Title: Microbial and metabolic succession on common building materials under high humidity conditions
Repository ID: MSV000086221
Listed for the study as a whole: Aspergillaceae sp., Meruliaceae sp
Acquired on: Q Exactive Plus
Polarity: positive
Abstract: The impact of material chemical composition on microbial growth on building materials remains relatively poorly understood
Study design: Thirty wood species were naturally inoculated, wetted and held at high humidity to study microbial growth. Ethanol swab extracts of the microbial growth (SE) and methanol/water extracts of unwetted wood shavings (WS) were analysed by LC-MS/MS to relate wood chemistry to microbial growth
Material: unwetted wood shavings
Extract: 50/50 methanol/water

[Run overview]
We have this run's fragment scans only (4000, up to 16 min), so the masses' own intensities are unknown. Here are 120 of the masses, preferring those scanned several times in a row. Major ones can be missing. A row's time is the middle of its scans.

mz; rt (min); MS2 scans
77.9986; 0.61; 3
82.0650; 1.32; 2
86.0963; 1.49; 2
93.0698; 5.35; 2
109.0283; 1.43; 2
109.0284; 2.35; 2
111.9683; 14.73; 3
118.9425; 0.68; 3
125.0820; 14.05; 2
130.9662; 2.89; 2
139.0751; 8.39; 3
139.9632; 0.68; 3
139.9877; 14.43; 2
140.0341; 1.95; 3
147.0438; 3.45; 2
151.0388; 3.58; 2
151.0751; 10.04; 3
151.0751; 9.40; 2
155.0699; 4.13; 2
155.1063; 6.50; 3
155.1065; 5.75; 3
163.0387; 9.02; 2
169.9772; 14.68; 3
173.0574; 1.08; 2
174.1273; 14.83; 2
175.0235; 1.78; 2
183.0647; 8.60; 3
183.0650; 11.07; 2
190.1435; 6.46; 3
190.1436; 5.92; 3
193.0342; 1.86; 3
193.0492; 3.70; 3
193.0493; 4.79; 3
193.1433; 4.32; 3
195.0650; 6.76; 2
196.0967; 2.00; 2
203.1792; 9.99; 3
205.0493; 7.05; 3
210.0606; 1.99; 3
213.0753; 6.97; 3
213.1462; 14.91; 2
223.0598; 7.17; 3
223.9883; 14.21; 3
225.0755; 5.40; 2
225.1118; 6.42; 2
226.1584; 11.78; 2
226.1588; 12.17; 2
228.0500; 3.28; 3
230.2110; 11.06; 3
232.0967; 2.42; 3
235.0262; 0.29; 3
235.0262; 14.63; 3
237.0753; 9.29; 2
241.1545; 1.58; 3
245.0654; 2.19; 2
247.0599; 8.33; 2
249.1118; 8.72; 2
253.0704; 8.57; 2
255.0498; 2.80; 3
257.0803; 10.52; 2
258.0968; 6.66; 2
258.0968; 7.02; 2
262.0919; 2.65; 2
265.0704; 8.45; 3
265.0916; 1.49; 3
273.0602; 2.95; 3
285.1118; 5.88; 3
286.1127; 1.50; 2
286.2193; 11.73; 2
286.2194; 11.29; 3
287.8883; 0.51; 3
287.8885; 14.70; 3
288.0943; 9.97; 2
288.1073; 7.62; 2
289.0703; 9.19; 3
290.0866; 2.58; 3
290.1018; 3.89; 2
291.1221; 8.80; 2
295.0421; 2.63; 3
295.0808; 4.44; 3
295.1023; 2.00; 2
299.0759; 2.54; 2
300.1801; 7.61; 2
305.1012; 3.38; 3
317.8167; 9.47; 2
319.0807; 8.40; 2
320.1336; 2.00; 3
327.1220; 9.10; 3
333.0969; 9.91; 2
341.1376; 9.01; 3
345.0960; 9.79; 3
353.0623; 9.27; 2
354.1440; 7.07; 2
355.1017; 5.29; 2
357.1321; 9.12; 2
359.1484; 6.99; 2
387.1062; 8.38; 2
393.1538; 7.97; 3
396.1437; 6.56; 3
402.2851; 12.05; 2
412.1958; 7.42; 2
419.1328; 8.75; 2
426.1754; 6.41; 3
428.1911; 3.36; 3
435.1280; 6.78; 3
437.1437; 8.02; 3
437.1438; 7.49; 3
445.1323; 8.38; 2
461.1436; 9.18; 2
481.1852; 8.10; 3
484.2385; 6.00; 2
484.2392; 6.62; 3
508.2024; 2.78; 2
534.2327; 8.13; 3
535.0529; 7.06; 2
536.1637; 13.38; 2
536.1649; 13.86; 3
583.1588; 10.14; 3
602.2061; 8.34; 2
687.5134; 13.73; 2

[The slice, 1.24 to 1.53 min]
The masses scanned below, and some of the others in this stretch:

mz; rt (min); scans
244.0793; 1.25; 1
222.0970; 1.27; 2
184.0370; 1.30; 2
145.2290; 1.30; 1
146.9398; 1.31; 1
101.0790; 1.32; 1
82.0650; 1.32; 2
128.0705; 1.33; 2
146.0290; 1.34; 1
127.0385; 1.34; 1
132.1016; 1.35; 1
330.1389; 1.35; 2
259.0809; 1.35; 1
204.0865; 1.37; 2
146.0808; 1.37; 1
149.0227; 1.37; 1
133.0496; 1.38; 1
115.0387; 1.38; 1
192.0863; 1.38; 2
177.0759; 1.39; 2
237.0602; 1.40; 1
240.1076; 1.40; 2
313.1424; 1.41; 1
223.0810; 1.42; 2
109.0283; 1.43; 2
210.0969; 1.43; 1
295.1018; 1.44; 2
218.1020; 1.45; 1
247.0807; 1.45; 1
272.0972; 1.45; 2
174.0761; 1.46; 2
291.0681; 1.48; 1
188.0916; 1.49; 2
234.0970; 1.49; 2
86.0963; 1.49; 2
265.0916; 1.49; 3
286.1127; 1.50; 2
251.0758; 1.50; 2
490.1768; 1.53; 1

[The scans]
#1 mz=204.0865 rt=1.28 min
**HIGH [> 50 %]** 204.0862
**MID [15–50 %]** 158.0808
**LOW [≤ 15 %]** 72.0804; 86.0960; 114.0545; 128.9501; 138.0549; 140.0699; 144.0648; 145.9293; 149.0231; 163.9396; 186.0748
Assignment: Likely formula C8H13NO5 ([M+H]+, ion C8H14NO5+). (p = 0.77). Class: Carboxylic acids and derivatives.
Assigned peaks: 72.0804 = C4H10N+; 86.0960 = C5H12N+; 114.0545 = C5H8NO2+ loss of C3H6O3; 138.0549 = C7H8NO2+; 140.0699 = C7H10NO2+ loss of CH2O2 + H2O; 144.0648 = C6H10NO3+ loss of C2H4O2; 158.0808 = C7H12NO3+ loss of CH2O2; 204.0862 = C8H14NO5+ precursor

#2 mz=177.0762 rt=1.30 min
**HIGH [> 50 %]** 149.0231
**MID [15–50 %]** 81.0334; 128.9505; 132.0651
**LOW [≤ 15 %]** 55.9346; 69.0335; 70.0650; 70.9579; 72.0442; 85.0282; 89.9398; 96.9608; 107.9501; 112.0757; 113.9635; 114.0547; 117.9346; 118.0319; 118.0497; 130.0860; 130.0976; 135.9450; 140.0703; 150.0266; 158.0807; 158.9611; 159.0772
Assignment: Tentative composition C7H13O5+. Some main peaks are unassigned, so the spectrum may be mixed.

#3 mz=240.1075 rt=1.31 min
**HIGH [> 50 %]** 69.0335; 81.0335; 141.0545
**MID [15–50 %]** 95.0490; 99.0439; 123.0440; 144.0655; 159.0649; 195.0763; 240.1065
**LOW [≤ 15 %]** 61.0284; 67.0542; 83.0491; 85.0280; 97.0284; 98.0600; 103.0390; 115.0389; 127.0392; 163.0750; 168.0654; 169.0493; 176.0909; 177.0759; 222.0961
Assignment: Composition C8H18NO7+; not identified further. (p = 1.00).
Assigned peaks: 61.0284 = C2H5O2+; 67.0542 = C5H7+; 69.0335 = C4H5O+; 81.0335 = C5H5O+; 83.0491 = C5H7O+; 85.0280 = C4H5O2+; 95.0490 = C6H7O+; 97.0284 = C5H5O2+; 99.0439 = C5H7O2+; 103.0390 = C4H7O3+; 115.0389 = C5H7O3+; 123.0440 = C7H7O2+; 127.0392 = C6H7O3+; 141.0545 = C7H9O3+; 159.0649 = C7H11O4+; 168.0654 = C8H10NO3+; 169.0493 = C8H9O4+; 176.0909 = C7H14NO4+ loss of CH2O2 + H2O; 177.0759 = C7H13O5+ loss of CH5NO2; 222.0961 = C8H16NO6+ loss of H2O; 240.1065 = C8H18NO7+ precursor

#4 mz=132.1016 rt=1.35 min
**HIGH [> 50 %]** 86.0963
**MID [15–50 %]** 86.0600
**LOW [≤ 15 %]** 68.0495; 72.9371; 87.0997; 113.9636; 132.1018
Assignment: Tentatively Leucine, CC(C)CC(N)C(=O)O or a related isomer (C6H13NO2, [M+H]+). (p = 0.52). Class: Carboxylic acids and derivatives.
Assigned peaks: 68.0495 = C4H6N+; 86.0600 = C4H8NO+ loss of C2H6O; 86.0963 = C5H12N+ loss of CH2O2; 132.1018 = C6H14NO2+ precursor

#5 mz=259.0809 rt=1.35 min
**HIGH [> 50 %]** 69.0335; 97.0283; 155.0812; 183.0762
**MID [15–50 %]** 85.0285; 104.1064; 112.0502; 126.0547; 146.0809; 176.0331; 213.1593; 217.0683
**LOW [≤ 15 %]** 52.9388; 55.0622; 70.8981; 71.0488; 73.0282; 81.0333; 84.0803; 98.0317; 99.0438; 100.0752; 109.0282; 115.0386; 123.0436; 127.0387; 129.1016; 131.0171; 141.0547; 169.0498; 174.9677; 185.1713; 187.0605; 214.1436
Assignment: Tentative composition C11H15O7+. Some main peaks are unassigned, so the spectrum may be mixed.

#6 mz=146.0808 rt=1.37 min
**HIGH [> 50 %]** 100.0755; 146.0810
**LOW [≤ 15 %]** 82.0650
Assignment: Likely formula C6H11NO3 ([M+H]+, ion C6H12NO3+). (p = 0.99). Class: Carboxylic acids and derivatives.
Assigned peaks: 82.0650 = C5H8N+ loss of CH2O2 + H2O; 100.0755 = C5H10NO+ loss of CH2O2; 146.0810 = C6H12NO3+ precursor
Candidates for C6H11NO3 [M+H]+, with the chance of each: CN1CC(O)CC1C(=O)O 0.28; O=C(O)C1CCC(O)CN1 0.09; none of these 0.63

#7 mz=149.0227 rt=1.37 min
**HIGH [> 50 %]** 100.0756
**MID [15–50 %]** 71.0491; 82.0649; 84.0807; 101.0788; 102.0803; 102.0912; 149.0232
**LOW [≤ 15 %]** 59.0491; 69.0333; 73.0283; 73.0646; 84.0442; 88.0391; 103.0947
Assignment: Fragments with one fitting formula: 84.0442 C4H6NO+, 82.0649 C5H8N+, 73.0283 C3H5O2+, 71.0491 C4H7O+, 69.0333 C4H5O+. No confident formula. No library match.

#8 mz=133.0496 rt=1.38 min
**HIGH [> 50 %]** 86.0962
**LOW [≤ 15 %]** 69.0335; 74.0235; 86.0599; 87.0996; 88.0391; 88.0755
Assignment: Fragments with one fitting formula: 88.0391 C3H6NO2+, 74.0235 C2H4NO2+, 69.0335 C4H5O+. No confident formula. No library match.

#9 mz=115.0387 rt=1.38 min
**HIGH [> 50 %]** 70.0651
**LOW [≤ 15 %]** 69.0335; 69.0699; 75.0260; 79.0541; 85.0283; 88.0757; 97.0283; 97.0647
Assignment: Fragments with one fitting formula: 97.0283 C5H5O2+, 69.0335 C4H5O+. No confident formula. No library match.

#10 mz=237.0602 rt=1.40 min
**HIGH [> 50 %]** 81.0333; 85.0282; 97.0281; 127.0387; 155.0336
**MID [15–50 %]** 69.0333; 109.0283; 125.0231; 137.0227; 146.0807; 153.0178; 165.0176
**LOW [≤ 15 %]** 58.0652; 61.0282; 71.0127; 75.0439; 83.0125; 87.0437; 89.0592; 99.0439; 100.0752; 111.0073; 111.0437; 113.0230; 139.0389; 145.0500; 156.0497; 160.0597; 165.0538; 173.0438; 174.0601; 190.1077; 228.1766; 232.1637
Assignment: Composition C8H13O8+; not identified further. (p = 1.00).
Assigned peaks: 61.0282 = C2H5O2+; 69.0333 = C4H5O+; 71.0127 = C3H3O2+; 75.0439 = C3H7O2+; 81.0333 = C5H5O+; 83.0125 = C4H3O2+; 85.0282 = C4H5O2+; 87.0437 = C4H7O2+; 89.0592 = C4H9O2+; 97.0281 = C5H5O2+; 99.0439 = C5H7O2+; 109.0283 = C6H5O2+; 111.0073 = C5H3O3+; 111.0437 = C6H7O2+; 113.0230 = C5H5O3+; 125.0231 = C6H5O3+; 127.0387 = C6H7O3+; 137.0227 = C7H5O3+; 139.0389 = C7H7O3+; 145.0500 = C6H9O4+ loss of C2H4O4; 153.0178 = C7H5O4+; 155.0336 = C7H7O4+; 165.0176 = C8H5O4+; 173.0438 = C7H9O5+ loss of CH2O2 + H2O

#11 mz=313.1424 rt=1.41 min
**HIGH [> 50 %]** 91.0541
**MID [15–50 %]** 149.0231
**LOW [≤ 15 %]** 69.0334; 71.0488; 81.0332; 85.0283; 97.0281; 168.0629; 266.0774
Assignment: Benzyl butyl phthalate, CCCCOC(=O)c1ccccc1C(=O)OCc1ccccc1 or a close isomer (C19H20O4, [M+H]+). (p = 0.93).
Assigned peaks: 69.0334 = C4H5O+; 71.0488 = C4H7O+; 81.0332 = C5H5O+; 85.0283 = C4H5O2+; 91.0541 = C7H7+; 97.0281 = C5H5O2+; 149.0231 = C8H5O3+

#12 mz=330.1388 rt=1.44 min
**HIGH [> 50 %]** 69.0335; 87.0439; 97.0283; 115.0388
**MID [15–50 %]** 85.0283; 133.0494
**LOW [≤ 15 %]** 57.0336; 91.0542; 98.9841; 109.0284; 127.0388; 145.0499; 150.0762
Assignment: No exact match. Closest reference: Difructose anhydride III, OCC1OC2(COC3(CO)OC(CO)C(O)C3O2)C(O)C1O ([M+NH4]+ 342.1395), shifted by -12.0000 (-C). Ion C11H24NO10+, neutral C11H20O10. Treat the relationship as a lead only.
Assigned peaks: 57.0336 = C3H5O+; 69.0335 = C4H5O+; 85.0283 = C4H5O2+; 87.0439 = C4H7O2+; 97.0283 = C5H5O2+; 115.0388 = C5H7O3+; 127.0388 = C6H7O3+; 133.0494 = C5H9O4+; 145.0499 = C6H9O4+

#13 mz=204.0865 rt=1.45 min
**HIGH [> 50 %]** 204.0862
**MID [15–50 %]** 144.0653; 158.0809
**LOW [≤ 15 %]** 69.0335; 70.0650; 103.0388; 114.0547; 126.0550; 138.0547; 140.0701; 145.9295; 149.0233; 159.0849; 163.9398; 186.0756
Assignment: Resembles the [M+H]+ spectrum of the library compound (CC(NC(CC(=O)O)C(=O)O)C(=O)O, m/z 206.0659); the precursor differs by +CH2 -O. That gives C8H13NO5 ([M+H]+). Treat the relationship as a lead only.
Assigned peaks: 70.0650 = C4H8N+; 114.0547 = C5H8NO2+ loss of C3H6O3; 140.0701 = C7H10NO2+ loss of CH2O2 + H2O; 144.0653 = C6H10NO3+ loss of C2H4O2; 158.0809 = C7H12NO3+ loss of CH2O2; 186.0756 = C8H12NO4+ loss of H2O; 204.0862 = C8H14NO5+ precursor

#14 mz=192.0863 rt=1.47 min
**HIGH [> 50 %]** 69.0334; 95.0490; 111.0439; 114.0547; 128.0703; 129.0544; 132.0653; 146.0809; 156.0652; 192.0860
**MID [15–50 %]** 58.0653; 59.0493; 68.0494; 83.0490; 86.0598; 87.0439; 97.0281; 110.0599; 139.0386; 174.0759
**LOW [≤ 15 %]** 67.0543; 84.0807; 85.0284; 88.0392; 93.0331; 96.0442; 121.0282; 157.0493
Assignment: Composition C7H14NO5+; not identified further. (p = 1.00).
Assigned peaks: 58.0653 = C3H8N+; 59.0493 = C3H7O+; 67.0543 = C5H7+; 68.0494 = C4H6N+; 69.0334 = C4H5O+; 83.0490 = C5H7O+; 84.0807 = C5H10N+; 85.0284 = C4H5O2+; 86.0598 = C4H8NO+; 87.0439 = C4H7O2+; 88.0392 = C3H6NO2+; 93.0331 = C6H5O+; 95.0490 = C6H7O+; 96.0442 = C5H6NO+; 97.0281 = C5H5O2+; 110.0599 = C6H8NO+; 111.0439 = C6H7O2+; 114.0547 = C5H8NO2+ loss of C2H6O3; 121.0282 = C7H5O2+; 128.0703 = C6H10NO2+ loss of CH2O2 + H2O; 129.0544 = C6H9O3+ loss of CH5NO2; 132.0653 = C5H10NO3+ loss of C2H4O2; 139.0386 = C7H7O3+ loss of 2 H2O + NH3; 146.0809 = C6H12NO3+ loss of CH2O2; 156.0652 = C7H10NO3+ loss of 2 H2O; 157.0493 = C7H9O4+ loss of H2O + NH3; 174.0759 = C7H12NO4+ loss of H2O; 192.0860 = C7H14NO5+ precursor

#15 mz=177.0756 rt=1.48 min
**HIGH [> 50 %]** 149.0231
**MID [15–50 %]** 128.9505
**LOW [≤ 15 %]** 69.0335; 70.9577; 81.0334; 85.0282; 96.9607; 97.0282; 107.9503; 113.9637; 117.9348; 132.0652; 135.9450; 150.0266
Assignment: Tentative composition C7H13O5+. Some main peaks are unassigned, so the spectrum may be mixed.

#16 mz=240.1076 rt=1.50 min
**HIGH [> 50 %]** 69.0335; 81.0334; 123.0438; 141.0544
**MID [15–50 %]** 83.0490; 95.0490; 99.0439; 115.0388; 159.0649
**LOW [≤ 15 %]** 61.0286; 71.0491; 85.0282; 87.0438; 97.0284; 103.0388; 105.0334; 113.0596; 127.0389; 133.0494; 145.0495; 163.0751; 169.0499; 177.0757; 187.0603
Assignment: Likely formula C8H14O7 ([M+NH4]+, ion C8H18NO7+). (p = 0.98).
Assigned peaks: 61.0286 = C2H5O2+; 69.0335 = C4H5O+; 71.0491 = C4H7O+; 81.0334 = C5H5O+; 83.0490 = C5H7O+; 85.0282 = C4H5O2+; 87.0438 = C4H7O2+; 95.0490 = C6H7O+; 97.0284 = C5H5O2+; 99.0439 = C5H7O2+; 103.0388 = C4H7O3+; 105.0334 = C7H5O+; 113.0596 = C6H9O2+; 115.0388 = C5H7O3+; 123.0438 = C7H7O2+; 127.0389 = C6H7O3+; 133.0494 = C5H9O4+; 141.0544 = C7H9O3+; 145.0495 = C6H9O4+; 159.0649 = C7H11O4+; 169.0499 = C8H9O4+; 177.0757 = C7H13O5+ loss of CH5NO2; 187.0603 = C8H11O5+ loss of 2 H2O + NH3

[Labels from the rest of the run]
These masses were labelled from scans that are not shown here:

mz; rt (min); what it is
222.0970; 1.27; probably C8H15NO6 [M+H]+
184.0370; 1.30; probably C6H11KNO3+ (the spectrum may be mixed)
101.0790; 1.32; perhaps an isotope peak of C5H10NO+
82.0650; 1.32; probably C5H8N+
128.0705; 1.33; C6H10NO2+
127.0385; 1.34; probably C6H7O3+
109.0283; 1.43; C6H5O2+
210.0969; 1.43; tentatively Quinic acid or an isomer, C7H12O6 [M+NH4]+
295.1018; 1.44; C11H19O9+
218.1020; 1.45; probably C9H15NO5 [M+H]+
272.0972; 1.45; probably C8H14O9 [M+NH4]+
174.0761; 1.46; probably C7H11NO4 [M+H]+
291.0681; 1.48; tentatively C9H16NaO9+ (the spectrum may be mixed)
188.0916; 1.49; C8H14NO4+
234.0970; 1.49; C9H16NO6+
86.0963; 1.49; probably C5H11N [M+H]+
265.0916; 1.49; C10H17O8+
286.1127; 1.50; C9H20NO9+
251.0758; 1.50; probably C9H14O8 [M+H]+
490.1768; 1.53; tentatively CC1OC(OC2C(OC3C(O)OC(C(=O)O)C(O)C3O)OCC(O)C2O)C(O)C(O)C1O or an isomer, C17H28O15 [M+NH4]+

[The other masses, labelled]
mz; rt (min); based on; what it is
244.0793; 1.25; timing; probably [M+Na]+ of the molecule that gives 222.0970 (C8H15NO6)
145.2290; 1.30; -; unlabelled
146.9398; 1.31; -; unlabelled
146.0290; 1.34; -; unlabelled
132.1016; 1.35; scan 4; tentatively Leucine or an isomer, C6H13NO2 [M+H]+
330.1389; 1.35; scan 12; probably C11H20O10 [M+NH4]+
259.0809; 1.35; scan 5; tentatively C11H15O7+ (the spectrum may be mixed)
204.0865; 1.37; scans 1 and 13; probably C8H13NO5 [M+H]+
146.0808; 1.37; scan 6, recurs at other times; probably C6H11NO3 [M+H]+ (perhaps background, or a peak's tail)
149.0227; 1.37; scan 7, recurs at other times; unlabelled (perhaps background, or a peak's tail)
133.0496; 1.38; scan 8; unlabelled
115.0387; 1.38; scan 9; unlabelled
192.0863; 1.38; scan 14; C7H14NO5+
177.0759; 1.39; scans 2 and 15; tentatively C7H13O5+ (the spectrum may be mixed)
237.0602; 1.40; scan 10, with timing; probably [M+H-H2O]+ of the molecule that gives 272.0972 (C8H14O9)
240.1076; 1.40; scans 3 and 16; probably C8H14O7 [M+NH4]+
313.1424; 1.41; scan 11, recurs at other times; Benzyl butyl phthalate or an isomer, C19H20O4 [M+H]+, usually a lab contaminant (perhaps background, or a peak's tail)
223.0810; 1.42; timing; probably [M+H]+ of the molecule that gives 240.1076 (C8H14O7)
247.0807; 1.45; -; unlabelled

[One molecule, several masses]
- At 1.27 min, 2 masses probably come from one molecule, C8H15NO6: 222.0970 [M+H]+ and 244.0793 [M+Na]+.
- At 1.40 min, 2 masses probably come from one molecule, C8H14O7: 240.1076 [M+NH4]+ and 223.0810 [M+H]+.
- At 1.45 min, 2 masses probably come from one molecule, C8H14O9: 272.0972 [M+NH4]+ and 237.0602 [M+H-H2O]+.